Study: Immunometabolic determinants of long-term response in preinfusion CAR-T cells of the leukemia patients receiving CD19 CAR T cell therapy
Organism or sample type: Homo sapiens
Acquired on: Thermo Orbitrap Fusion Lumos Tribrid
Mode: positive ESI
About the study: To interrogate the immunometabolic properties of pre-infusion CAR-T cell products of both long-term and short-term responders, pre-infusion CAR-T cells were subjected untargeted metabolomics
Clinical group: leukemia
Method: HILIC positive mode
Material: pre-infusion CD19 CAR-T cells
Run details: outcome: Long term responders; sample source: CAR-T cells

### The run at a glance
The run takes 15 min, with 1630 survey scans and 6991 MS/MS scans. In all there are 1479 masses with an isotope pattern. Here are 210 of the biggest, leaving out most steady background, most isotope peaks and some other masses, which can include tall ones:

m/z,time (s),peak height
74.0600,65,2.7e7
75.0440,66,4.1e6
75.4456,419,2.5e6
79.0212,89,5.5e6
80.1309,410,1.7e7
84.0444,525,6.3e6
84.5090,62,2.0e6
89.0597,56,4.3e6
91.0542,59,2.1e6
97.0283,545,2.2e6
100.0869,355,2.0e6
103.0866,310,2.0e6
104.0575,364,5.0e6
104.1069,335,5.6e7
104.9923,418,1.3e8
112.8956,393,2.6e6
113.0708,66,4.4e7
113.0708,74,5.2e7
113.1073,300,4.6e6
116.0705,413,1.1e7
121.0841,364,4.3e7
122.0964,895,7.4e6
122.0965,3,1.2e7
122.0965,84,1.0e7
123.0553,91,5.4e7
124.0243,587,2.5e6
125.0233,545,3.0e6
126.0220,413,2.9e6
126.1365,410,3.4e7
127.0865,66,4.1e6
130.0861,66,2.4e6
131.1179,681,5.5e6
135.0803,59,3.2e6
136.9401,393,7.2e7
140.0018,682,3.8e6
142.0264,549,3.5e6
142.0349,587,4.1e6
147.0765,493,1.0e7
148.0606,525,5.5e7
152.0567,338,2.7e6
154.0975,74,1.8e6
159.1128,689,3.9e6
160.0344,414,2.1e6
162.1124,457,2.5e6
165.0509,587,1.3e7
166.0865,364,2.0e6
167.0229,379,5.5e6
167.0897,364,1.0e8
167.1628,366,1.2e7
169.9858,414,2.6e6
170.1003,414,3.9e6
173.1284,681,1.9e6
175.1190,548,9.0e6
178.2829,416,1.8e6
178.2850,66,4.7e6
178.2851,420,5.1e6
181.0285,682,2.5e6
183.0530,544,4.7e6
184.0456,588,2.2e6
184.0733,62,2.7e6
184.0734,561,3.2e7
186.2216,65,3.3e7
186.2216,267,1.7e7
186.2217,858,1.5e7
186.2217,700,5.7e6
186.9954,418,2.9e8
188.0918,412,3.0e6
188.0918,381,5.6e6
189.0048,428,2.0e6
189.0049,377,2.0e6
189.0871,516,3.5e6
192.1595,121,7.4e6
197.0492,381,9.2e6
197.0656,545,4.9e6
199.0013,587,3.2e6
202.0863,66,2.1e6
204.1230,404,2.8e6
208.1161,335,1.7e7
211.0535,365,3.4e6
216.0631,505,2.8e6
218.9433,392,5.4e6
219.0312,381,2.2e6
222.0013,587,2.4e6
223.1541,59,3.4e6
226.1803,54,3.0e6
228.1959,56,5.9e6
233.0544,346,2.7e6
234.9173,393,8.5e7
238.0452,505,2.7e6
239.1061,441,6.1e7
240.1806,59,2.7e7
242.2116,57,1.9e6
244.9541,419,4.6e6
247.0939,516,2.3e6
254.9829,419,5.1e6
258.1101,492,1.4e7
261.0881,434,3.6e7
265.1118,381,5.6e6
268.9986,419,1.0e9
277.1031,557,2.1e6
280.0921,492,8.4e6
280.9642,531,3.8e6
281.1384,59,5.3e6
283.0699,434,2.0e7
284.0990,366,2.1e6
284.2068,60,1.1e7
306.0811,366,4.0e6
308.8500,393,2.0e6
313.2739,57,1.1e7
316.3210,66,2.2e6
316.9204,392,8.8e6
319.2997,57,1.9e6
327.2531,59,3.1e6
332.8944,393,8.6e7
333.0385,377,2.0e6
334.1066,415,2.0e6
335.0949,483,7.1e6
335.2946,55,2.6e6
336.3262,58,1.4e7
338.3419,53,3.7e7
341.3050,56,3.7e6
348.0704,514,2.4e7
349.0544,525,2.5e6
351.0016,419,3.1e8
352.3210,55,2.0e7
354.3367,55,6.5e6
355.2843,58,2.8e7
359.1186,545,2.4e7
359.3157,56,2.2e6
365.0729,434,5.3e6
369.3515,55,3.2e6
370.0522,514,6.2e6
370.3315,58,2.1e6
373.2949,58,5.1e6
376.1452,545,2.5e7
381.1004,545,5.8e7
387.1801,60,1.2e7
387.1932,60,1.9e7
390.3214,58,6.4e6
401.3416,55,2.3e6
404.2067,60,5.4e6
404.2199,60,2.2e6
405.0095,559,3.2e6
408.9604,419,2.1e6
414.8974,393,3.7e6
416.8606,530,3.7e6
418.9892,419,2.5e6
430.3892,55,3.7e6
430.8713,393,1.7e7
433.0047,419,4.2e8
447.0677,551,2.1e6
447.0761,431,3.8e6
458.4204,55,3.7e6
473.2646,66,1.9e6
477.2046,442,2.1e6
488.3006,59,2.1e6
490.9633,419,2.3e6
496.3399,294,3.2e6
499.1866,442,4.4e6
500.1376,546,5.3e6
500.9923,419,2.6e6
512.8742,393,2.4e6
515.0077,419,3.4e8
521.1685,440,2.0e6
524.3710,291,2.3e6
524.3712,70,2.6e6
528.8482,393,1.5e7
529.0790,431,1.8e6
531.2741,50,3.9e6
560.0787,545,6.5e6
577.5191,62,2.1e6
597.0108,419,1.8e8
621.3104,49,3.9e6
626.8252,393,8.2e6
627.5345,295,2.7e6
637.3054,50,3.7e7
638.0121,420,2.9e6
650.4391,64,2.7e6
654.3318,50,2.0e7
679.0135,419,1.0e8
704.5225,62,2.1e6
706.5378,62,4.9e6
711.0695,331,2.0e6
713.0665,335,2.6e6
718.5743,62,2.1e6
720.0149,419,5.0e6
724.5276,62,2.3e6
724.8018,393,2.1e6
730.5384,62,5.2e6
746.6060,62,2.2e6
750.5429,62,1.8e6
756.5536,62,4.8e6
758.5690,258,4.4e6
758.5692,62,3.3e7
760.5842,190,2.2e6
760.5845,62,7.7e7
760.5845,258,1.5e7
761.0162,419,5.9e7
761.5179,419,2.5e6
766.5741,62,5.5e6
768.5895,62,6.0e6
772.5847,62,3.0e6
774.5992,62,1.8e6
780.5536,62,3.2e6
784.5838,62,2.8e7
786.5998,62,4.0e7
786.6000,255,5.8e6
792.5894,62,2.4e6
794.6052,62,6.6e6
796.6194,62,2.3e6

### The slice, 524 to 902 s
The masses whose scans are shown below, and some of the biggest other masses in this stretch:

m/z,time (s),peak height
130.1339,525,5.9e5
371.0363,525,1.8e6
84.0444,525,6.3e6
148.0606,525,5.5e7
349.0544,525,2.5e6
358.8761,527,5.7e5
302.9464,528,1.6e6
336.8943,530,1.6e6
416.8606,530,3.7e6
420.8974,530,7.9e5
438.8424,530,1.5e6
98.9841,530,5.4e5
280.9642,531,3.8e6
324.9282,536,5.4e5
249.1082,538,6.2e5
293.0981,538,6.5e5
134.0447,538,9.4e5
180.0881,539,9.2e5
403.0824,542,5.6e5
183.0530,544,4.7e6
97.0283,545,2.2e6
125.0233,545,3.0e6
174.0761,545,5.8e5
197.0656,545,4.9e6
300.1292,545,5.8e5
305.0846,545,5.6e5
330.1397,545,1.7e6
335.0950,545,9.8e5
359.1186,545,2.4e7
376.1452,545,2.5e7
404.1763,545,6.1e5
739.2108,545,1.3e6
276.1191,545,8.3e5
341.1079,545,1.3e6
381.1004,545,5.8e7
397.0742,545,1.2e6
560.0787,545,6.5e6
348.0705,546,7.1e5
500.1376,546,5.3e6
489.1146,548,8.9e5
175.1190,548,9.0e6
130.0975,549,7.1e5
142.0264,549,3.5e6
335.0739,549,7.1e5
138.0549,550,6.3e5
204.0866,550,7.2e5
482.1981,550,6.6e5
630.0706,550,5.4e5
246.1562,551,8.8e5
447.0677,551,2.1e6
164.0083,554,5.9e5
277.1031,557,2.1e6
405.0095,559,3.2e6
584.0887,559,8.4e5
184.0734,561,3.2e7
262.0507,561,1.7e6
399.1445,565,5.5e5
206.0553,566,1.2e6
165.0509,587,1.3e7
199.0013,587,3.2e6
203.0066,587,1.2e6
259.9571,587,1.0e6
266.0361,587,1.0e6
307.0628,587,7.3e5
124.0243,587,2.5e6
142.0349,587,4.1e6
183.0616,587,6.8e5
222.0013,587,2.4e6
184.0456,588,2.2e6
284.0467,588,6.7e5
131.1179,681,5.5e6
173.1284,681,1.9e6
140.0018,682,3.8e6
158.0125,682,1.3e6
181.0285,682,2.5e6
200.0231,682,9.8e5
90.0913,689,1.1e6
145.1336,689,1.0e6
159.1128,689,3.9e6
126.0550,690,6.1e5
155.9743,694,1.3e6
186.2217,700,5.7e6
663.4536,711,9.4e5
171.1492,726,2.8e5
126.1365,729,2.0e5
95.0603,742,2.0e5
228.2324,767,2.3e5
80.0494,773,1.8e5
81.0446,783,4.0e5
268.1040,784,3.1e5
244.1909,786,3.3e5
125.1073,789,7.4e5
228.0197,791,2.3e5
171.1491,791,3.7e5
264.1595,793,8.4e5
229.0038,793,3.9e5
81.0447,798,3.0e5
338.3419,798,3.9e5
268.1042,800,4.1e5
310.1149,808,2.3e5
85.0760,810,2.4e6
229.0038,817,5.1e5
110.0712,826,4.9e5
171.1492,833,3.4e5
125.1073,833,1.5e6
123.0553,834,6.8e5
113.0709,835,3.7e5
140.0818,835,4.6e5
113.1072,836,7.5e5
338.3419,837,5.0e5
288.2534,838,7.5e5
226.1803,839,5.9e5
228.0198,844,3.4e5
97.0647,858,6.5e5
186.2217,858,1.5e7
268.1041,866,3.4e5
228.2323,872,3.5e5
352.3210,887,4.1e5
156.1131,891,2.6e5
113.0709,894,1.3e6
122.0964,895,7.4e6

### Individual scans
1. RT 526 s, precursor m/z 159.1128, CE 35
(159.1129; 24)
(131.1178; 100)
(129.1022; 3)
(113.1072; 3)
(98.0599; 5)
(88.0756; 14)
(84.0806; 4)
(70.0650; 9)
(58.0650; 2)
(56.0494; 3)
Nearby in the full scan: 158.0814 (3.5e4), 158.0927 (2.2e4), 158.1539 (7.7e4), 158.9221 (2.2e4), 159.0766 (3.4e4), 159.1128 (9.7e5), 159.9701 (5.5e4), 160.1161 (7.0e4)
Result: Likely 4-(2-hydroxyethyl)piperazine-1-carbaldehyde, O=CN1CCN(CCO)CC1 (C7H14N2O2, [M+H]+). Likely class: Diazinanes.
Chance of each structure for C7H14N2O2 [M+H]+:
- 4-(2-hydroxyethyl)piperazine-1-carbaldehyde, O=CN1CCN(CCO)CC1 (0.74)
- 1-(2-hydroxyethyl)-3-methylpiperazin-2-one, CC1NCCN(CCO)C1=O (0.03)
- other (0.23)
Annotated peaks:
- 159.1129 C7H15N2O2+ precursor
- 131.1178 C6H15N2O+ (CO lost)
- 98.0599 C5H8NO+ (C2H7NO lost)
- 88.0756 C4H10NO+ (C3H5NO lost)
- 70.0650 C4H8N+ (C3H7NO2 lost)

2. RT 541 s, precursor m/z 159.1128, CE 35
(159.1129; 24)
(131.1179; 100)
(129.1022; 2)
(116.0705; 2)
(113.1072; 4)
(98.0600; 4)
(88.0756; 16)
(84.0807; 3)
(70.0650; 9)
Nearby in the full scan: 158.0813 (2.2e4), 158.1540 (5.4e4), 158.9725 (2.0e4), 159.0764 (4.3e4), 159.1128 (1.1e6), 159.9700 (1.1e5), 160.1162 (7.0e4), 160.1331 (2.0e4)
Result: Likely 4-(2-hydroxyethyl)piperazine-1-carbaldehyde, O=CN1CCN(CCO)CC1 (C7H14N2O2, [M+H]+). Likely class: Diazinanes.
Chance of each structure for C7H14N2O2 [M+H]+:
- 4-(2-hydroxyethyl)piperazine-1-carbaldehyde, O=CN1CCN(CCO)CC1 (0.74)
- 1-(2-hydroxyethyl)-3-methylpiperazin-2-one, CC1NCCN(CCO)C1=O (0.03)
- other (0.23)
Annotated peaks:
- 159.1129 C7H15N2O2+ precursor
- 131.1179 C6H15N2O+ (CO lost)
- 98.0600 C5H8NO+ (C2H7NO lost)
- 88.0756 C4H10NO+ (C3H5NO lost)
- 70.0650 C4H8N+ (C3H7NO2 lost)

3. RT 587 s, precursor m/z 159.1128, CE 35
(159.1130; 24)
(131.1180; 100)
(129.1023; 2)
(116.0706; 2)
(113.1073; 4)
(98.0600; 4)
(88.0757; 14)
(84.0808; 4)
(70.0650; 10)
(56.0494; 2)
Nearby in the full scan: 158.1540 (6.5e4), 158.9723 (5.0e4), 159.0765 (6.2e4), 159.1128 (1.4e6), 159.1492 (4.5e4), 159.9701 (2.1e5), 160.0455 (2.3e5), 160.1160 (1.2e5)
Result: Likely 4-(2-hydroxyethyl)piperazine-1-carbaldehyde, O=CN1CCN(CCO)CC1 (C7H14N2O2, [M+H]+). Likely class: Diazinanes.
Chance of each structure for C7H14N2O2 [M+H]+:
- 4-(2-hydroxyethyl)piperazine-1-carbaldehyde, O=CN1CCN(CCO)CC1 (0.74)
- 1-(2-hydroxyethyl)-3-methylpiperazin-2-one, CC1NCCN(CCO)C1=O (0.03)
- other (0.23)
Annotated peaks:
- 159.1130 C7H15N2O2+ precursor
- 131.1180 C6H15N2O+ (CO lost)
- 113.1073 C6H13N2+ (CH2O2 lost)
- 98.0600 C5H8NO+ (C2H7NO lost)
- 88.0757 C4H10NO+ (C3H5NO lost)
- 70.0650 C4H8N+ (C3H7NO2 lost)

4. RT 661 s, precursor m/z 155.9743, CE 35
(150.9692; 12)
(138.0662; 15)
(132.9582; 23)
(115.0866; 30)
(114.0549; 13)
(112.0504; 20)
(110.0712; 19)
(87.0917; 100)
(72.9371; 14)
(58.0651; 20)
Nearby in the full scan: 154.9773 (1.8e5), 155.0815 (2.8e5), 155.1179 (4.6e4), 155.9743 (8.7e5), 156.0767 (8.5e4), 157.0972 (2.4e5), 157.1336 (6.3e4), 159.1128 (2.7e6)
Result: No formula scored well. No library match.

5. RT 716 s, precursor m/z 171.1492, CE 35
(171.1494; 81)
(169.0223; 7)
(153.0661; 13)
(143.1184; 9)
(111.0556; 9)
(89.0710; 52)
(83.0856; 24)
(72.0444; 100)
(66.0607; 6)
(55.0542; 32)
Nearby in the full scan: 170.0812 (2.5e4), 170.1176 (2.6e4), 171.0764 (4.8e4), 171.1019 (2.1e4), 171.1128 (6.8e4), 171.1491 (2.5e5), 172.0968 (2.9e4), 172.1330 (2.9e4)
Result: C9H19N2O+; most likely C9H18N2O as [M+H]+. No structure assigned.
Chance of each structure for C9H18N2O [M+H]+:
- 3-Cyclohexyl-1,1-dimethylurea, CN(C)C(=O)NC1CCCCC1 (0.15)
- other (0.85)
Annotated peaks:
- 171.1494 C9H19N2O+ precursor
- 143.1184 C7H15N2O+ (C2H4 lost)
- 89.0710 C3H9N2O+ (C6H10 lost)
- 83.0856 C6H11+ (C3H8N2O lost)
- 72.0444 C3H6NO+ (C6H13N lost)
- 55.0542 C4H7+

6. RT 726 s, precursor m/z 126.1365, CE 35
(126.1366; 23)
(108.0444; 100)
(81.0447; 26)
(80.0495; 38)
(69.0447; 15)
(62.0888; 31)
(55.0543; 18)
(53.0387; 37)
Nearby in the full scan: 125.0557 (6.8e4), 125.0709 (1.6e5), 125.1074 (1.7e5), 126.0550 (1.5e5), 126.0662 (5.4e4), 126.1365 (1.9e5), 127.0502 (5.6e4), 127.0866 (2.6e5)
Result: No formula scored well. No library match. The spectrum may be mixed.

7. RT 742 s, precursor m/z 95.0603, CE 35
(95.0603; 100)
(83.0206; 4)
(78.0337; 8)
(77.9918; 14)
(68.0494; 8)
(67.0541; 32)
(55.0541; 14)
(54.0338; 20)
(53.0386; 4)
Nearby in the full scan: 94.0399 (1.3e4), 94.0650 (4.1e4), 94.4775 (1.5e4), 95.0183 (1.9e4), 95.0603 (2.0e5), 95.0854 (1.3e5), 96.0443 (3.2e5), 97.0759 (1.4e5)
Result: Composition C5H7N2+; not identified further. Possibly formed in the source.
Annotated peaks:
- 95.0603 C5H7N2+ precursor
- 78.0337 C5H4N+ (NH3 lost)
- 68.0494 C4H6N+ (HCN lost)
- 55.0541 C4H7+ (CN2 lost)
- 54.0338 C3H4N+ (C2H3N lost)
- 53.0386 C4H5+ (CH2N2 lost)

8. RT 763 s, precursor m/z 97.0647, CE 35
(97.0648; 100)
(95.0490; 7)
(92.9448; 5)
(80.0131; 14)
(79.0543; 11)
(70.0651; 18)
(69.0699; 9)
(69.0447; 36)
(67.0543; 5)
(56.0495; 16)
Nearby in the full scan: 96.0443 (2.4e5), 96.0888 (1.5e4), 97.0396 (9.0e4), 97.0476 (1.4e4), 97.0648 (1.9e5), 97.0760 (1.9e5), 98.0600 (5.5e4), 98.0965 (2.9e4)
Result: Neutral losses: H2O to 79.0543. By mass alone: 95.0490 C6H7O+, 79.0543 C6H7+, 69.0699 C5H9+, 69.0447 C3H5N2+, 67.0543 C5H7+, 56.0495 C3H6N+. No formula scored well. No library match. The spectrum may be mixed.

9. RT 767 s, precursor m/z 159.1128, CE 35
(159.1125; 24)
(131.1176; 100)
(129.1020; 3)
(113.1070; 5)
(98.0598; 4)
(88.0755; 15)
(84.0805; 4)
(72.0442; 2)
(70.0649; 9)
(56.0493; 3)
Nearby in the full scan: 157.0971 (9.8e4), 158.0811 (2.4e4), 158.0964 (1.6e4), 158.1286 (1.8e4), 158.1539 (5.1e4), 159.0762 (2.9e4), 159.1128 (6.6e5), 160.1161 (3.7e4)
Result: Composition C7H15N2O2+; not identified further. Likely class: Diazinanes.
Annotated peaks:
- 159.1125 C7H15N2O2+ precursor
- 131.1176 C6H15N2O+ (CO lost)
- 113.1070 C6H13N2+ (CH2O2 lost)
- 98.0598 C5H8NO+ (C2H7NO lost)
- 88.0755 C4H10NO+ (C3H5NO lost)
- 70.0649 C4H8N+ (C3H7NO2 lost)

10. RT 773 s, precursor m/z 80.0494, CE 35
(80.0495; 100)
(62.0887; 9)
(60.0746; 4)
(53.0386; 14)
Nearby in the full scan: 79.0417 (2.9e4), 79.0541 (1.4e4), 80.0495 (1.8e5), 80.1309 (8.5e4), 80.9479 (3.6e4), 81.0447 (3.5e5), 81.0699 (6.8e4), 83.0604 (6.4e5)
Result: Composition C5H6N+; not identified further. Possibly formed in the source.
Annotated peaks:
- 80.0495 C5H6N+ precursor
- 53.0386 C4H5+ (HCN lost)

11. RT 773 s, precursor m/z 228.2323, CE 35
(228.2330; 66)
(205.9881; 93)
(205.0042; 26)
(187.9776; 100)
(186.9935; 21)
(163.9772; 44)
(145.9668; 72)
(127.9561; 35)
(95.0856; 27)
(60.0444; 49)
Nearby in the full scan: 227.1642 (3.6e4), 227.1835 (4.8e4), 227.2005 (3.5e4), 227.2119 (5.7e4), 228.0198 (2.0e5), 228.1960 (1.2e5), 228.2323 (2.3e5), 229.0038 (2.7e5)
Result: Tentative composition C14H30NO+. This spectrum alone may not be enough to confirm it. Much of the strong signal is not assigned to this ion. The spectrum may be mixed.

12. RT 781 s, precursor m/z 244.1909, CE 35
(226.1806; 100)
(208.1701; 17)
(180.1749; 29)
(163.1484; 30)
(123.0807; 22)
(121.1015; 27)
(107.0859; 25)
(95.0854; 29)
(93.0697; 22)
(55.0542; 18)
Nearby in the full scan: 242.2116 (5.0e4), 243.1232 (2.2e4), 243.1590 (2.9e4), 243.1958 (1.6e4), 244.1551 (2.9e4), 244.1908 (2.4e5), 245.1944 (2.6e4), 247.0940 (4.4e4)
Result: C13H26NO3+; most likely C13H25NO3 as [M+H]+. No structure assigned. Likely class: Fatty Acyls.
Chance of each structure for C13H25NO3 [M+H]+:
- 13-amino-13-oxotridecanoic acid, NC(=O)CCCCCCCCCCCC(=O)O (in silico) (0.21)
- other (0.79)
Annotated peaks:
- 226.1806 C13H24NO2+ (H2O lost)
- 208.1701 C13H22NO+ (2 H2O lost)
- 180.1749 C12H22N+ (CH2O2 + H2O lost)
- 163.1484 C12H19+
- 123.0807 C8H11O+
- 121.1015 C9H13+
- 107.0859 C8H11+
- 95.0854 C7H11+
- 93.0697 C7H9+
- 55.0542 C4H7+

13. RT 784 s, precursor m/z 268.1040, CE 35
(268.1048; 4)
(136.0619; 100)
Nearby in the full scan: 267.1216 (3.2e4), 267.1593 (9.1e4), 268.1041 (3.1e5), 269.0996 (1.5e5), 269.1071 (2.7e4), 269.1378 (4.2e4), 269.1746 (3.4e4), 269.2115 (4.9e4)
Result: Tentative composition C10H14N5O4+.
Chance of each structure for C10H13N5O4 [M+H]+:
- 2-(hydroxymethyl)-5-(2-imino-1H-purin-9-yl)oxolane-3,4-diol, N=c1nc2c(c[nH]1)ncn2C1OC(CO)C(O)C1O (0.17)
- Adenosine, Nc1ncnc2c1ncn2C1OC(CO)C(O)C1O (0.07)
- Nc1nncc2c1ncn2C1OC(CO)C(O)C1O (0.06)
- 2-(6-aminopurin-9-yl)-5-methoxyoxolane-3,4-diol, COC1OC(n2cnc3c(N)ncnc32)C(O)C1O (0.03)
- other (0.67)
Annotated peaks:
- 268.1048 C10H14N5O4+ precursor
- 136.0619 C5H6N5+

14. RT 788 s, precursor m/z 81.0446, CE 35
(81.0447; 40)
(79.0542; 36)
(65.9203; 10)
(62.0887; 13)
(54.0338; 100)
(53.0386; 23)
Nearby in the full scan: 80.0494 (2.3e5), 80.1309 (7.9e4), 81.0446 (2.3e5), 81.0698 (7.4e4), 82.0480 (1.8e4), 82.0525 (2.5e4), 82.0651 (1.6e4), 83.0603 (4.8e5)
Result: C4H5N2+; most likely C4H4N2 as [M+H]+. No structure assigned.
Chance of each structure for C4H4N2 [M+H]+:
- Pyridazine, c1ccnnc1 (0.41)
- Pyrimidine, c1cncnc1 (0.09)
- Pyrazine, c1cnccn1 (0.07)
- other (0.43)
Annotated peaks:
- 81.0447 C4H5N2+ precursor
- 54.0338 C3H4N+ (HCN lost)

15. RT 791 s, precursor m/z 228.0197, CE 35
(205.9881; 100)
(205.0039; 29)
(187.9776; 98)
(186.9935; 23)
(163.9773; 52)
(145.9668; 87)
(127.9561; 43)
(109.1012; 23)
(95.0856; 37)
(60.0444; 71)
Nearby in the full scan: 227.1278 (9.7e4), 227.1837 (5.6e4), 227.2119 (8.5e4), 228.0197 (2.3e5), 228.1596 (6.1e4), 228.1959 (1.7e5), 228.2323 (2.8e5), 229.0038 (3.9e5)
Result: No formula scored well. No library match. The spectrum may be mixed.

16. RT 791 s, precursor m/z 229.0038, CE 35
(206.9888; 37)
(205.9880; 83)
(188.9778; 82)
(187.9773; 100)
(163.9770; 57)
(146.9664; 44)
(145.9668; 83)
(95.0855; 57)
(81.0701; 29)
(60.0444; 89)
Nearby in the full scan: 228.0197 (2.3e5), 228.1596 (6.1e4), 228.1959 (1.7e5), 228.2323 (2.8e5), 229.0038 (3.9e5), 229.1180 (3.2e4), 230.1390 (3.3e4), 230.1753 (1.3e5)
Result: No formula scored well. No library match.

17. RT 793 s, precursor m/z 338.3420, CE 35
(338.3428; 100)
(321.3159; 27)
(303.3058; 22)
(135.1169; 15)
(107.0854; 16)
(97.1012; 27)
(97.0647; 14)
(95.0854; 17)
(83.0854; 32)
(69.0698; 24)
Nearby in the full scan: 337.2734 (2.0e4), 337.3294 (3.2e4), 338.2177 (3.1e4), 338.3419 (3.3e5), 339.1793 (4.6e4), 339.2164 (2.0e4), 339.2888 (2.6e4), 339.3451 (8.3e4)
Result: [M+H]+ of C22H43NO. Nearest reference: FA 22:1 amide; the fit is partial.
Annotated peaks:
- 338.3428 C22H44NO+ precursor
- 321.3159 C22H41O+ (NH3 lost)
- 135.1169 C10H15+
- 107.0854 C8H11+
- 97.1012 C7H13+
- 95.0854 C7H11+
- 83.0854 C6H11+
- 69.0698 C5H9+

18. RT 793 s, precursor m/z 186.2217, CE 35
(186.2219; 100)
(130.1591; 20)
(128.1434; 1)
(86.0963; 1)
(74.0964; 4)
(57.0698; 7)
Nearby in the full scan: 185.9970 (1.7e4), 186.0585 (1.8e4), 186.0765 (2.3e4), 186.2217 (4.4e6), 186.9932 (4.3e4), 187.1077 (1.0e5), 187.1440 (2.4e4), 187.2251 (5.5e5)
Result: Neutral formula C12H27N ([M+H]+); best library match Tributylamine, SMILES CCCCN(CCCC)CCCC.
Annotated peaks:
- 186.2219 C12H28N+ precursor
- 130.1591 C8H20N+ (*N(CCCC)CCCC)
- 128.1434 C8H18N+ (*N(CCCC)CCCC)
- 86.0963 C5H12N+
- 74.0964 C4H12N+
- 57.0698 C4H9+ (*CCCC)

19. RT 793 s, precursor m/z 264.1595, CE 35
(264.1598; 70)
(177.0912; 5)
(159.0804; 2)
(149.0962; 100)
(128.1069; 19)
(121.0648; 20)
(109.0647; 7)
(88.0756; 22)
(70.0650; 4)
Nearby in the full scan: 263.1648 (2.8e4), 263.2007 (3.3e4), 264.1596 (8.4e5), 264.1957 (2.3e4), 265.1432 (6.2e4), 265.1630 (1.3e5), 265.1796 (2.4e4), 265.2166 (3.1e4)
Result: Composition C15H22NO3+; not identified further. Likely class: Organooxygen compounds.
Annotated peaks:
- 264.1598 C15H22NO3+ precursor
- 177.0912 C11H13O2+ (C4H9NO lost)
- 149.0962 C10H13O+
- 128.1069 C7H14NO+
- 121.0648 C8H9O+
- 109.0647 C7H9O+
- 88.0756 C4H10NO+

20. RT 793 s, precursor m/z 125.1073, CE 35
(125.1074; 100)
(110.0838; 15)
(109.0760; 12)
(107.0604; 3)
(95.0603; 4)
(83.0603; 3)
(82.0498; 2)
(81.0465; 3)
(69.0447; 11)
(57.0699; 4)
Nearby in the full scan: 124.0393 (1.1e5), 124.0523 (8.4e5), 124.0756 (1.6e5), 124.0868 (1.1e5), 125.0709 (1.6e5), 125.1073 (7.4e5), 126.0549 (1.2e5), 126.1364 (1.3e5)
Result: Composition C7H13N2+; not identified further.
Annotated peaks:
- 125.1074 C7H13N2+ precursor
- 109.0760 C6H9N2+ (CH4 lost)
- 95.0603 C5H7N2+ (C2H6 lost)
- 83.0603 C4H7N2+ (C3H6 lost)
- 69.0447 C3H5N2+ (C4H8 lost)
- 57.0699 C4H9+ (C3H4N2 lost)

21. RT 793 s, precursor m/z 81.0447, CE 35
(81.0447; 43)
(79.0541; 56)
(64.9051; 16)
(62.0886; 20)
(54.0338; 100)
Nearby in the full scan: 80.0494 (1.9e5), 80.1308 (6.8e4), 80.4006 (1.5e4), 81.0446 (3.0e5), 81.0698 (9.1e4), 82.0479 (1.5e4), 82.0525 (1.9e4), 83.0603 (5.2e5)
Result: C4H5N2+; most likely C4H4N2 as [M+H]+. No structure assigned.
Chance of each structure:
- Pyrazine, c1cnccn1 as [M+H]+ (0.44)
- Pyrimidine, c1cncnc1 as [M+H]+ (0.21)
- Pyridazine, c1ccnnc1 as [M+H]+ (0.09)
- 1H-imidazol-5-ylmethanol, OCc1cnc[nH]1 as [M+H-H2O]+ (0.03)
- other (0.23)
Annotated peaks:
- 81.0447 C4H5N2+ precursor
- 54.0338 C3H4N+ (HCN lost)

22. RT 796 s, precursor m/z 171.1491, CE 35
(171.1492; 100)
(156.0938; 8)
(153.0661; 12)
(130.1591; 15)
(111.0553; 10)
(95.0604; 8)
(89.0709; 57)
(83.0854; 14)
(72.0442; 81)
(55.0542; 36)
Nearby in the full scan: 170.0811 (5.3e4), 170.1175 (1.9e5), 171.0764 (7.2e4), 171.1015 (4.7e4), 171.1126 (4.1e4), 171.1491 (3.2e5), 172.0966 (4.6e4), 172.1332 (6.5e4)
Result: C9H19N2O+; most likely C9H18N2O as [M+H]+. No structure assigned.
Chance of each structure for C9H18N2O [M+H]+:
- 3-Cyclohexyl-1,1-dimethylurea, CN(C)C(=O)NC1CCCCC1 (0.49)
- other (0.51)
Annotated peaks:
- 171.1492 C9H19N2O+ precursor
- 89.0709 C3H9N2O+ (C6H10 lost)
- 83.0854 C6H11+ (C3H8N2O lost)
- 72.0442 C3H6NO+ (C6H13N lost)
- 55.0542 C4H7+

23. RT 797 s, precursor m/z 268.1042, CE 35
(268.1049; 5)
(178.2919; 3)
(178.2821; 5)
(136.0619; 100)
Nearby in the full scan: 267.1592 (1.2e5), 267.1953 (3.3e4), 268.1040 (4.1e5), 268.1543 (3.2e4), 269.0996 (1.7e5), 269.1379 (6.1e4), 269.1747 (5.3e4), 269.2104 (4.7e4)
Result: Composition C10H14N5O4+; not identified further. A better scan would help confirm this.
Chance of each structure for C10H13N5O4 [M+H]+:
- 2-(hydroxymethyl)-5-(2-imino-1H-purin-9-yl)oxolane-3,4-diol, N=c1nc2c(c[nH]1)ncn2C1OC(CO)C(O)C1O (0.11)
- Adenosine, Nc1ncnc2c1ncn2C1OC(CO)C(O)C1O (0.08)
- 2-(6-aminopurin-9-yl)-5-methoxyoxolane-3,4-diol, COC1OC(n2cnc3c(N)ncnc32)C(O)C1O (0.07)
- Nc1nncc2c1ncn2C1OC(CO)C(O)C1O (0.04)
- other (0.70)
Annotated peaks:
- 268.1049 C10H14N5O4+ precursor
- 136.0619 C5H6N5+

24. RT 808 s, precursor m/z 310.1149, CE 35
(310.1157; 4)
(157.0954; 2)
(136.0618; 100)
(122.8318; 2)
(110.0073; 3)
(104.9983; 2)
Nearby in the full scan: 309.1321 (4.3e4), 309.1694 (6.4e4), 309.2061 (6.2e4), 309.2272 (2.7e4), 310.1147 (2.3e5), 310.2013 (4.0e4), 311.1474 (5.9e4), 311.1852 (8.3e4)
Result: Tentative composition C12H16N5O5+. A better scan would help confirm this.
Chance of each structure for C12H15N5O5 [M+H]+:
- CCOC(=O)C1OC(n2cnc3c(N)ncnc32)C(O)C1O (0.29)
- CC(=O)OCC1OC(n2cnc3c(N)ncnc32)C(O)C1O (0.14)
- CC(=O)OC1C(O)C(CO)OC1n1cnc2c(N)ncnc21 (0.06)
- Nc1ncnc2c1ncn2C1OC(CCC(=O)O)C(O)C1O (0.03)
- other (0.48)
Annotated peaks:
- 310.1157 C12H16N5O5+ precursor
- 136.0618 C5H6N5+

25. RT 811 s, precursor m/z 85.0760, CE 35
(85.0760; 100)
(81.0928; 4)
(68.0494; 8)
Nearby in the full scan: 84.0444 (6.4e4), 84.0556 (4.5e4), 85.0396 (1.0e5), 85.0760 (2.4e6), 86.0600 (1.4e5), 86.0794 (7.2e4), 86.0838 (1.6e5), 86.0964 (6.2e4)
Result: Composition C4H9N2+; not identified further. A better scan would help confirm this.
Chance of each structure for C4H8N2 [M+H]+:
- 4-aminobutanenitrile, N#CCCCN (0.20)
- 3,4-dihydro-2H-pyrrol-5-amine, NC1=NCCC1 (0.04)
- other (0.76)
Annotated peaks:
- 85.0760 C4H9N2+ precursor
- 68.0494 C4H6N+ (NH3 lost)

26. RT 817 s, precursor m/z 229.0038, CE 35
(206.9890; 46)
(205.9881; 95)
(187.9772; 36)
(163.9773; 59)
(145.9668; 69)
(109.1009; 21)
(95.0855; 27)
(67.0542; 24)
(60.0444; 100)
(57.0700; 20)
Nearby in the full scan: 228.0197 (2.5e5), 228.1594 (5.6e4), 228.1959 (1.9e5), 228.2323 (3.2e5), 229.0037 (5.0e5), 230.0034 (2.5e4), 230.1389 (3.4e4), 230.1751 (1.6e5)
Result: No formula scored well. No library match.

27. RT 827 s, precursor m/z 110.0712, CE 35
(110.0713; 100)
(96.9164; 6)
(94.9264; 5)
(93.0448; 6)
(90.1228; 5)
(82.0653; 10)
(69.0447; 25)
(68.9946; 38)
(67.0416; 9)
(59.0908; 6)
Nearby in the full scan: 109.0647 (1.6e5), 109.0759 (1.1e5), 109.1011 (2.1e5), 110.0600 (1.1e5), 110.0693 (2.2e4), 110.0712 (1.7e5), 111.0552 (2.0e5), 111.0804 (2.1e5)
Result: Composition C5H8N3+; not identified further.

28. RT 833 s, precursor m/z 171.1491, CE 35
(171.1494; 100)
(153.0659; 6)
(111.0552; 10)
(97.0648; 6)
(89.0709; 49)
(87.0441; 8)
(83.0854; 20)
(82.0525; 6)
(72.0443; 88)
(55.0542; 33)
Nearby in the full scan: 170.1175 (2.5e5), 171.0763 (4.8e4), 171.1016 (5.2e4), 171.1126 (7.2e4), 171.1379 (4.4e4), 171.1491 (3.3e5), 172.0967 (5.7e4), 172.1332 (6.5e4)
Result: [M+H]+ of C9H18N2O; best candidate, uncertain: 3-Cyclohexyl-1,1-dimethylurea, CN(C)C(=O)NC1CCCCC1.
Chance of each structure for C9H18N2O [M+H]+:
- 3-Cyclohexyl-1,1-dimethylurea, CN(C)C(=O)NC1CCCCC1 (0.51)
- other (0.49)
Annotated peaks:
- 171.1494 C9H19N2O+ precursor
- 97.0648 C6H9O+ (C3H10N2 lost)
- 89.0709 C3H9N2O+ (C6H10 lost)
- 83.0854 C6H11+ (C3H8N2O lost)
- 72.0443 C3H6NO+ (C6H13N lost)
- 55.0542 C4H7+

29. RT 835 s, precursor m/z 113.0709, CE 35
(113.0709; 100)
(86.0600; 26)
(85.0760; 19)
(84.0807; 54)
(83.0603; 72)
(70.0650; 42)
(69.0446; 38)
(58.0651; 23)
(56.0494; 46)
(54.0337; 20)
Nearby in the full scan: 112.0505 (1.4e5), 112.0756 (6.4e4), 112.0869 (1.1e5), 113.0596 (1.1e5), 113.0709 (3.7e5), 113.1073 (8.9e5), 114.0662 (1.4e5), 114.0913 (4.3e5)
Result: Composition C5H9N2O+; not identified further.
Chance of each structure for C5H8N2O [M+H]+:
- morpholine-4-carbonitrile, N#CN1CCOCC1 (0.05)
- OCCn1ccnc1 (0.05)
- other (0.90)
Annotated peaks:
- 113.0709 C5H9N2O+ precursor
- 86.0600 C4H8NO+ (HCN lost)
- 85.0760 C4H9N2+ (CO lost)
- 83.0603 C4H7N2+ (CH2O lost)
- 70.0650 C4H8N+ (HNCO lost)
- 69.0446 C3H5N2+ (C2H4O lost)
- 58.0651 C3H8N+ (C2HNO lost)
- 56.0494 C3H6N+ (C2H3NO lost)
- 54.0337 C3H4N+ (C2H5NO lost)

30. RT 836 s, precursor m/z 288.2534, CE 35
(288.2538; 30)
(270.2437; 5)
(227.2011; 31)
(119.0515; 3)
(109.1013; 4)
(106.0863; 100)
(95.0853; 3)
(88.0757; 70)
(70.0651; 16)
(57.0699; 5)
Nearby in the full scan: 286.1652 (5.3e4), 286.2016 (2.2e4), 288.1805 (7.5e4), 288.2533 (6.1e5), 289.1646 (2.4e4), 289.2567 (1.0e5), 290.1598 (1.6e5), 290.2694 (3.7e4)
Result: Lauryl diethanolamide, C16H33NO3, [M+H]+, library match (level 2). SMILES CCCCCCCCCCCC(=O)N(CCO)CCO Chain, branch and double-bond positions are not determined.
Annotated peaks:
- 288.2538 C16H34NO3+ precursor
- 270.2437 C16H32NO2+ (H2O lost)
- 227.2011 C14H27O2+ (C2H7NO lost)
- 109.1013 C8H13+
- 106.0863 C4H12NO2+
- 95.0853 C7H11+
- 88.0757 C4H10NO+
- 70.0651 C4H8N+
- 57.0699 C4H9+

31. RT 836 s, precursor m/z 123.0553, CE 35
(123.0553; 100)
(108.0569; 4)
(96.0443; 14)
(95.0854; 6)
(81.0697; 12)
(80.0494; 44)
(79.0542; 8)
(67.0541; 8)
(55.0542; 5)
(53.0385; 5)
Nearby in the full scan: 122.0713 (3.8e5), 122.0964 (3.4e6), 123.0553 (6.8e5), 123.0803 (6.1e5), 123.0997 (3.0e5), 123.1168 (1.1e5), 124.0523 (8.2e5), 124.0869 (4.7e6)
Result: Formula C6H6N2O, ion [M+H]+. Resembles Nicotinamide (NC(=O)c1cccnc1) but not peak for peak; possibly an isomer. Alternative with the same formula: Isonicotinamide (NC(=O)c1ccncc1). Compound class: Pyridines and derivatives.
Annotated peaks:
- 123.0553 C6H7N2O+ precursor
- 96.0443 C5H6NO+ (HCN lost)
- 80.0494 C5H6N+ (HNCO lost)
- 53.0385 C4H5+ (C2H2N2O lost)

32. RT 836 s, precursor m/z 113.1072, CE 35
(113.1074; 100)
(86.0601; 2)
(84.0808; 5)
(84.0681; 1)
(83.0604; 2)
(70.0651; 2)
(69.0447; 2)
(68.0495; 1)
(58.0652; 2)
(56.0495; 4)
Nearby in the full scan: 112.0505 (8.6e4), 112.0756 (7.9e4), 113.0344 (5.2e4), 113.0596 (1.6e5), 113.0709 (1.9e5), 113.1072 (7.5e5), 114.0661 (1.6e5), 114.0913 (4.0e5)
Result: Composition C6H13N2+; not identified further. Likely class: Diazinanes.
Annotated peaks:
- 113.1074 C6H13N2+ precursor
- 84.0808 C5H10N+ (CH3N lost)
- 83.0604 C4H7N2+ (C2H6 lost)
- 70.0651 C4H8N+ (C2H5N lost)
- 69.0447 C3H5N2+ (C3H8 lost)
- 68.0495 C4H6N+ (C2H7N lost)
- 58.0652 C3H8N+ (C3H5N lost)
- 56.0495 C3H6N+ (C3H7N lost)

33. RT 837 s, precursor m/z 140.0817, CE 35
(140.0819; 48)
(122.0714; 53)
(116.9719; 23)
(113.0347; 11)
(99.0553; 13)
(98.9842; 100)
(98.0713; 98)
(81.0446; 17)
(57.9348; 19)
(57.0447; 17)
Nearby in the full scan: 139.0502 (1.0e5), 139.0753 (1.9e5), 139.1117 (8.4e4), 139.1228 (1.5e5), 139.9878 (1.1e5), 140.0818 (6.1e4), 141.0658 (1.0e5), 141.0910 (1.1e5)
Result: C6H10N3O+; most likely C6H9N3O as [M+H]+. No structure assigned. Likely class: Organonitrogen compounds. The spectrum may be mixed.
Chance of each structure:
- N-(3-methyl-1H-imidazol-3-ium-5-yl)acetamide, CC(=O)Nc1c[n+](C)c[nH]1 as [M+H]+ (0.05)
- N-(1-methylpyrazol-4-yl)acetamide, CC(=O)Nc1cnn(C)c1 as [M+H]+ (0.05)
- other (0.90)
Annotated peaks:
- 140.0819 C6H10N3O+ precursor
- 122.0714 C6H8N3+ (H2O lost)
- 99.0553 C4H7N2O+ (C2H3N lost)
- 98.0713 C4H8N3+ (C2H2O lost)
- 81.0446 C4H5N2+ (C2H5NO lost)
- 57.0447 C2H5N2+ (C4H5NO lost)

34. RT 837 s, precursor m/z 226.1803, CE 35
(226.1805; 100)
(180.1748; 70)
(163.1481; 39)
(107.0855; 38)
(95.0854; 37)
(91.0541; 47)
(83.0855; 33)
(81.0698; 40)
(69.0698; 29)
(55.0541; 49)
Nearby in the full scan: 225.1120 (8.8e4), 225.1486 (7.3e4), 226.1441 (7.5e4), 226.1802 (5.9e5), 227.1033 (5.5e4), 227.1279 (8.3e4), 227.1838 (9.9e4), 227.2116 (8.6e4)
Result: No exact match. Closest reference: FA 13:1;O2 ([M+H-H2O]+ 227.1642), shifted by -0.9840 (+HN -O). 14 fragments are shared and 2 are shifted. Ion formula C13H24NO2+. The link is tentative.
Annotated peaks:
- 226.1805 C13H24NO2+ precursor
- 180.1748 C12H22N+ (CH2O2 lost)
- 163.1481 C12H19+ (CH5NO2 lost)
- 107.0855 C8H11+
- 95.0854 C7H11+
- 83.0855 C6H11+
- 81.0698 C6H9+
- 69.0698 C5H9+
- 55.0541 C4H7+

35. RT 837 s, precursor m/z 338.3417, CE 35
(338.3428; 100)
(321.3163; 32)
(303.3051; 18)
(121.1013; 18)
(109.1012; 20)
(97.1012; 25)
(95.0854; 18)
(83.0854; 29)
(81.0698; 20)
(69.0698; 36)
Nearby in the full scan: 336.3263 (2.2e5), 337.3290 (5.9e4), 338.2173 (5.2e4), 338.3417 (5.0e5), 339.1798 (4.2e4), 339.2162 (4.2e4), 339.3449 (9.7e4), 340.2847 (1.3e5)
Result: [M+H]+ of FA 22:1 amide, C22H43NO.
Annotated peaks:
- 338.3428 C22H44NO+ precursor
- 303.3051 C22H39+ (H2O + NH3 lost)
- 121.1013 C9H13+
- 109.1012 C8H13+
- 97.1012 C7H13+
- 95.0854 C7H11+
- 83.0854 C6H11+
- 81.0698 C6H9+
- 69.0698 C5H9+

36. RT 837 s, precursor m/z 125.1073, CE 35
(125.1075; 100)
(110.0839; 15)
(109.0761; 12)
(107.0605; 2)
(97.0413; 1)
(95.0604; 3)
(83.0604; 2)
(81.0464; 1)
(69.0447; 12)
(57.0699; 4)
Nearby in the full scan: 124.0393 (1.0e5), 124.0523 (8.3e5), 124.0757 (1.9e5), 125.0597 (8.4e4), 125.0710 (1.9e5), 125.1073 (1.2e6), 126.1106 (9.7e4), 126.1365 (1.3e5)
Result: Composition C7H13N2+; not identified further.
Annotated peaks:
- 125.1075 C7H13N2+ precursor
- 109.0761 C6H9N2+ (CH4 lost)
- 95.0604 C5H7N2+ (C2H6 lost)
- 83.0604 C4H7N2+ (C3H6 lost)
- 69.0447 C3H5N2+ (C4H8 lost)
- 57.0699 C4H9+ (C3H4N2 lost)

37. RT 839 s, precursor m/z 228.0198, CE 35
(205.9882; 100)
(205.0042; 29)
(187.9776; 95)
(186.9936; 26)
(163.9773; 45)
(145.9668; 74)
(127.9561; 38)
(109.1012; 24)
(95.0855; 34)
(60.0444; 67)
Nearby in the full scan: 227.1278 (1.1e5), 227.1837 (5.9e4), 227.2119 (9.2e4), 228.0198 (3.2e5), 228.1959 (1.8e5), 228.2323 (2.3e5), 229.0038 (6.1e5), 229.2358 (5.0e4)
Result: No formula scored well. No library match. The spectrum may be mixed.

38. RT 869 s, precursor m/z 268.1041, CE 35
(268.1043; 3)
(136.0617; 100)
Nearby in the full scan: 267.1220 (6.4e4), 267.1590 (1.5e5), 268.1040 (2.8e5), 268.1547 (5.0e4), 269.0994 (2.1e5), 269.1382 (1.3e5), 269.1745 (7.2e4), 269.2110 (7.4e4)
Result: Tentative composition C10H14N5O4+.
Chance of each structure for C10H13N5O4 [M+H]+:
- 2-(hydroxymethyl)-5-(2-imino-1H-purin-9-yl)oxolane-3,4-diol, N=c1nc2c(c[nH]1)ncn2C1OC(CO)C(O)C1O (0.16)
- Adenosine, Nc1ncnc2c1ncn2C1OC(CO)C(O)C1O (0.06)
- Nc1nncc2c1ncn2C1OC(CO)C(O)C1O (0.05)
- other (0.73)
Annotated peaks:
- 268.1043 C10H14N5O4+ precursor
- 136.0617 C5H6N5+

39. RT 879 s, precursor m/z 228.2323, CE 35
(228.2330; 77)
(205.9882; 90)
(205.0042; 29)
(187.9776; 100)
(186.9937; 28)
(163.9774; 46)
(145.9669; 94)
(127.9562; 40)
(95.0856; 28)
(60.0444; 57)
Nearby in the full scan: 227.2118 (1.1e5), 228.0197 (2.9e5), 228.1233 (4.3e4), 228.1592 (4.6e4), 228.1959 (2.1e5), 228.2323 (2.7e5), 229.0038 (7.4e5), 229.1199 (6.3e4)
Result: Tentative composition C14H30NO+. This spectrum alone may not be enough to confirm it. Much of the strong signal is not assigned to this ion. The spectrum may be mixed.

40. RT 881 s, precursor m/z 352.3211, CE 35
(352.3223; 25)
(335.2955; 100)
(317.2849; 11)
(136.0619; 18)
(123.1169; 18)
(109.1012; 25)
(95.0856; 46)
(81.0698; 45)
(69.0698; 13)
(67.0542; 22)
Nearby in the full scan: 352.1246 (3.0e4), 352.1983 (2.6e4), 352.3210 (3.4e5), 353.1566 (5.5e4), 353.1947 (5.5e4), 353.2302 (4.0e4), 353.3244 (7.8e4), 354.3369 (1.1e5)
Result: Composition C22H42NO2+; not identified further.
Annotated peaks:
- 352.3223 C22H42NO2+ precursor
- 317.2849 C22H37O+ (H2O + NH3 lost)
- 123.1169 C9H15+
- 109.1012 C8H13+
- 95.0856 C7H11+
- 81.0698 C6H9+
- 69.0698 C5H9+
- 67.0542 C5H7+

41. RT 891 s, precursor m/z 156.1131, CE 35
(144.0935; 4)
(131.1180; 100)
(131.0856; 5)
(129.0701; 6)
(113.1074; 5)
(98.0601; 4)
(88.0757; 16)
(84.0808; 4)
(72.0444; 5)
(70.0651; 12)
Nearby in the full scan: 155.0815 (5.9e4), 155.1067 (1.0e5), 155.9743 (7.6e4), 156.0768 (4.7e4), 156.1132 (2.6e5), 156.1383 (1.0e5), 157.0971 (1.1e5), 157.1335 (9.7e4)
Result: Composition C7H14N3O+; not identified further. This ion alone may not settle the call. Much of the strong signal is not assigned to this ion. The spectrum may be mixed.

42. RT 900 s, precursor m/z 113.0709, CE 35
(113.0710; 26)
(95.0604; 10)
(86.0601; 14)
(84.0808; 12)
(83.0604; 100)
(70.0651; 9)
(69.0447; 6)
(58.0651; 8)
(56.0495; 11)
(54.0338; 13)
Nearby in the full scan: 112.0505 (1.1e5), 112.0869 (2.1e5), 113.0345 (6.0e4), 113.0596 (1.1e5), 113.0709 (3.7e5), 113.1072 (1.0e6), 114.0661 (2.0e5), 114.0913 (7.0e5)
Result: C5H9N2O+; most likely C5H8N2O as [M+H]+. No structure assigned. The spectrum may be mixed.
Annotated peaks:
- 113.0710 C5H9N2O+ precursor
- 95.0604 C5H7N2+ (H2O lost)
- 86.0601 C4H8NO+ (HCN lost)
- 83.0604 C4H7N2+ (CH2O lost)
- 70.0651 C4H8N+ (HNCO lost)
- 69.0447 C3H5N2+ (C2H4O lost)
- 58.0651 C3H8N+ (C2HNO lost)
- 56.0495 C3H6N+ (C2H3NO lost)
- 54.0338 C3H4N+ (C2H5NO lost)

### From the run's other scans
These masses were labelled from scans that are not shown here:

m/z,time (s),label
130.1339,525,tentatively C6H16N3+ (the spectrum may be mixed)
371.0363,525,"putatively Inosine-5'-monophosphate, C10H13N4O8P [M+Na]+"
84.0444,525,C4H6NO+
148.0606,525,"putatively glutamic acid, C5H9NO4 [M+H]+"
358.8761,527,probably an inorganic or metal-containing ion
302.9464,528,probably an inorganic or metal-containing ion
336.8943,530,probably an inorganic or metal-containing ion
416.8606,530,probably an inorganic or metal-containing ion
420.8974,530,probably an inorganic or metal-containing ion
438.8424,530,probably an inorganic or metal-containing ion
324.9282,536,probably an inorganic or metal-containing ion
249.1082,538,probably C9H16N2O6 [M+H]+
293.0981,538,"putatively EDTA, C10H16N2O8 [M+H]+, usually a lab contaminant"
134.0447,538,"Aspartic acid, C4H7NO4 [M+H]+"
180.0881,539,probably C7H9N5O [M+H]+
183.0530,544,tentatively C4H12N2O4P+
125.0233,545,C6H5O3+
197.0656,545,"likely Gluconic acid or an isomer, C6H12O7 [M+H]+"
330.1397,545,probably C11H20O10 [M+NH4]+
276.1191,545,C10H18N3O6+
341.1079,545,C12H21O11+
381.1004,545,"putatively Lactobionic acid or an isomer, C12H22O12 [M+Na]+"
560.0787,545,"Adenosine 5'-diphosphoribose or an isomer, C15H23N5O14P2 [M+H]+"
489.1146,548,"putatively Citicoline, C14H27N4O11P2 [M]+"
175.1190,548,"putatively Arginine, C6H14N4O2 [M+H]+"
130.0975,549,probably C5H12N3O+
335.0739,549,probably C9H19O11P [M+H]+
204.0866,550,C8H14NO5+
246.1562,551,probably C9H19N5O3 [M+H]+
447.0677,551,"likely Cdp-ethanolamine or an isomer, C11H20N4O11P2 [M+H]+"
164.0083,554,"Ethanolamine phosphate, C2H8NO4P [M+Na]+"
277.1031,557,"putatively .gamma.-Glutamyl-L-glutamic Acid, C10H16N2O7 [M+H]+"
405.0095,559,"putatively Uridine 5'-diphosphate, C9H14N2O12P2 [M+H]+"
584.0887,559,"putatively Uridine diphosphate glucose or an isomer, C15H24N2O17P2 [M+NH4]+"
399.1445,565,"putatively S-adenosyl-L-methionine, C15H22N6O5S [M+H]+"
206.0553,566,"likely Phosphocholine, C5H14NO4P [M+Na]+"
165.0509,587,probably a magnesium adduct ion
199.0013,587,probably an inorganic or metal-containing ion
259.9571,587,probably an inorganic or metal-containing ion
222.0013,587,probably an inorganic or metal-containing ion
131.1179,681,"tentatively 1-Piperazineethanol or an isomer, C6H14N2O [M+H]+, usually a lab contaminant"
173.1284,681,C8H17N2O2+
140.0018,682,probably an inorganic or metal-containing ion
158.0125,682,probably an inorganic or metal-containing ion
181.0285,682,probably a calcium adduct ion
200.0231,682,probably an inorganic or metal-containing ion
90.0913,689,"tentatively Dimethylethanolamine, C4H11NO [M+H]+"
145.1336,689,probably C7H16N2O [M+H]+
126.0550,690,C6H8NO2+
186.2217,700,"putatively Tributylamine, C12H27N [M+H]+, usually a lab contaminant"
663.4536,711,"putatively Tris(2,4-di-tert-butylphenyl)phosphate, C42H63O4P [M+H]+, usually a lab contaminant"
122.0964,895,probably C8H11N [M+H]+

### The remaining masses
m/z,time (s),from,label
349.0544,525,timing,probably [M+H]+ of the molecule that gives 371.0363 (putatively Inosine-5'-monophosphate)
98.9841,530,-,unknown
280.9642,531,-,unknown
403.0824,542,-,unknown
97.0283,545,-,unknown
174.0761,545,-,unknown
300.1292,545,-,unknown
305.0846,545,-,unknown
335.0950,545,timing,probably [M+Na]+ of the molecule that gives 330.1397 (C11H20O10)
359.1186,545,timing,probably [M+H]+ of the molecule that gives 381.1004 (putatively Lactobionic acid or an isomer)
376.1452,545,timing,probably [M+NH4]+ of the molecule that gives 381.1004 (putatively Lactobionic acid or an isomer)
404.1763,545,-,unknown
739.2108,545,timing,probably [2M+Na]+ of the molecule that gives 381.1004 (putatively Lactobionic acid or an isomer)
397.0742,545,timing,probably [M+K]+ of the molecule that gives 381.1004 (putatively Lactobionic acid or an isomer)
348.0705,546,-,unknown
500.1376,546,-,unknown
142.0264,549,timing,probably [M+H]+ of the molecule that gives 164.0083 (Ethanolamine phosphate)
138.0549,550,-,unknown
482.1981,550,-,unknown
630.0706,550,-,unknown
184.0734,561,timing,probably [M+H]+ of the molecule that gives 206.0553 (likely Phosphocholine)
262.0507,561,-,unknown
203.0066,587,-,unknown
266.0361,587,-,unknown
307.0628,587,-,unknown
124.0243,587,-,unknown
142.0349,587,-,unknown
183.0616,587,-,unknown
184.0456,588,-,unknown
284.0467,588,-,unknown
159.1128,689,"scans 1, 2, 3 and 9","likely 4-(2-hydroxyethyl)piperazine-1-carbaldehyde, C7H14N2O2 [M+H]+, usually a lab contaminant"
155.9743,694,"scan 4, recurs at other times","unknown (perhaps background, or a peak's tail)"
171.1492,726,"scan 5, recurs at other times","probably C9H18N2O [M+H]+ (perhaps background, or a peak's tail)"
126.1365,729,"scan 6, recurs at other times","unknown (perhaps background, or a peak's tail)"
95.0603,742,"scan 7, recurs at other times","C5H7N2+ (perhaps background, or a peak's tail)"
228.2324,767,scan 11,tentatively C14H30NO+ (the spectrum may be mixed)
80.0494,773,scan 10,C5H6N+
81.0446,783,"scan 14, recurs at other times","probably C4H4N2 [M+H]+ (perhaps background, or a peak's tail)"
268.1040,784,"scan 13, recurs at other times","tentatively C10H14N5O4+ (perhaps background, or a peak's tail)"
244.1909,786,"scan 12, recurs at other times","probably C13H25NO3 [M+H]+ (perhaps background, or a peak's tail)"
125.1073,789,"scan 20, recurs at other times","C7H13N2+ (perhaps background, or a peak's tail)"
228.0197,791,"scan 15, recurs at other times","unknown (perhaps background, or a peak's tail)"
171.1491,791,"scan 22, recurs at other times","probably C9H18N2O [M+H]+ (perhaps background, or a peak's tail)"
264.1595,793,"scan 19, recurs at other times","C15H22NO3+ (perhaps background, or a peak's tail)"
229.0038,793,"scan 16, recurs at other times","unknown (perhaps background, or a peak's tail)"
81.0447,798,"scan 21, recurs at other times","probably C4H4N2 [M+H]+ (perhaps background, or a peak's tail)"
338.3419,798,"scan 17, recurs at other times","tentatively FA 22:1 amide or an isomer, C22H43NO [M+H]+, usually a lab contaminant (perhaps background, or a peak's tail)"
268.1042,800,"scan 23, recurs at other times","probably C10H14N5O4+ (perhaps background, or a peak's tail)"
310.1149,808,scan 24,tentatively C12H16N5O5+
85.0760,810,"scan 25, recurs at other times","probably C4H9N2+ (perhaps background, or a peak's tail)"
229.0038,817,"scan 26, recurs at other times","unknown (perhaps background, or a peak's tail)"
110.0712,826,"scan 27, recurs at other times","probably C5H8N3+ (perhaps background, or a peak's tail)"
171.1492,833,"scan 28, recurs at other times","tentatively 3-Cyclohexyl-1,1-dimethylurea, C9H18N2O [M+H]+ (perhaps background, or a peak's tail)"
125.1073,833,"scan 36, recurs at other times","C7H13N2+ (perhaps background, or a peak's tail)"
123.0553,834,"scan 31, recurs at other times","tentatively Nicotinamide or an isomer, C6H6N2O [M+H]+ (perhaps background, or a peak's tail)"
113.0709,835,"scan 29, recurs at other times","C5H9N2O+ (perhaps background, or a peak's tail)"
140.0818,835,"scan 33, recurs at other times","probably C6H9N3O [M+H]+ (the spectrum may be mixed) (perhaps background, or a peak's tail)"
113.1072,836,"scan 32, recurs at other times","C6H13N2+ (perhaps background, or a peak's tail)"
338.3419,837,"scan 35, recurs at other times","FA 22:1 amide, C22H43NO [M+H]+, usually a lab contaminant (perhaps background, or a peak's tail)"
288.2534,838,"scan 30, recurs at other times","putatively Lauryl diethanolamide or an isomer, C16H33NO3 [M+H]+, usually a lab contaminant (perhaps background, or a peak's tail)"
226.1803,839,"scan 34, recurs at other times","C13H24NO2+ (perhaps background, or a peak's tail)"
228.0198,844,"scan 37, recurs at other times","unknown (perhaps background, or a peak's tail)"
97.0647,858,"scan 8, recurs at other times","unknown (perhaps background, or a peak's tail)"
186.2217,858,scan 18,"putatively Tributylamine, C12H27N [M+H]+, usually a lab contaminant"
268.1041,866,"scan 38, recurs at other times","tentatively C10H14N5O4+ (perhaps background, or a peak's tail)"
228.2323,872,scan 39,tentatively C14H30NO+ (the spectrum may be mixed)
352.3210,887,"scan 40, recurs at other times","C22H42NO2+ (perhaps background, or a peak's tail)"
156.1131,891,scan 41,probably C7H14N3O+ (the spectrum may be mixed)
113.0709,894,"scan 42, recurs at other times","probably C5H8N2O [M+H]+ (the spectrum may be mixed) (perhaps background, or a peak's tail)"

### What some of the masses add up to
- At 525 s, 2 masses probably come from one molecule, putatively Inosine-5'-monophosphate (C10H13N4O8P): 371.0363 [M+Na]+ and 349.0544 [M+H]+.
- At 545 s, 2 masses probably come from one molecule, C11H20O10: 330.1397 [M+NH4]+ and 335.0950 [M+Na]+.
- At 545 s, 5 masses probably come from one molecule, putatively Lactobionic acid or an isomer (C12H22O12): 381.1004 [M+Na]+, 359.1186 [M+H]+, 376.1452 [M+NH4]+, 397.0742 [M+K]+ and 739.2108 [2M+Na]+.
- At 554 s, 2 masses probably come from one molecule, Ethanolamine phosphate (C2H8NO4P): 164.0083 [M+Na]+ and 142.0264 [M+H]+.
- At 566 s, 2 masses probably come from one molecule, likely Phosphocholine (C5H14NO4P): 206.0553 [M+Na]+ and 184.0734 [M+H]+.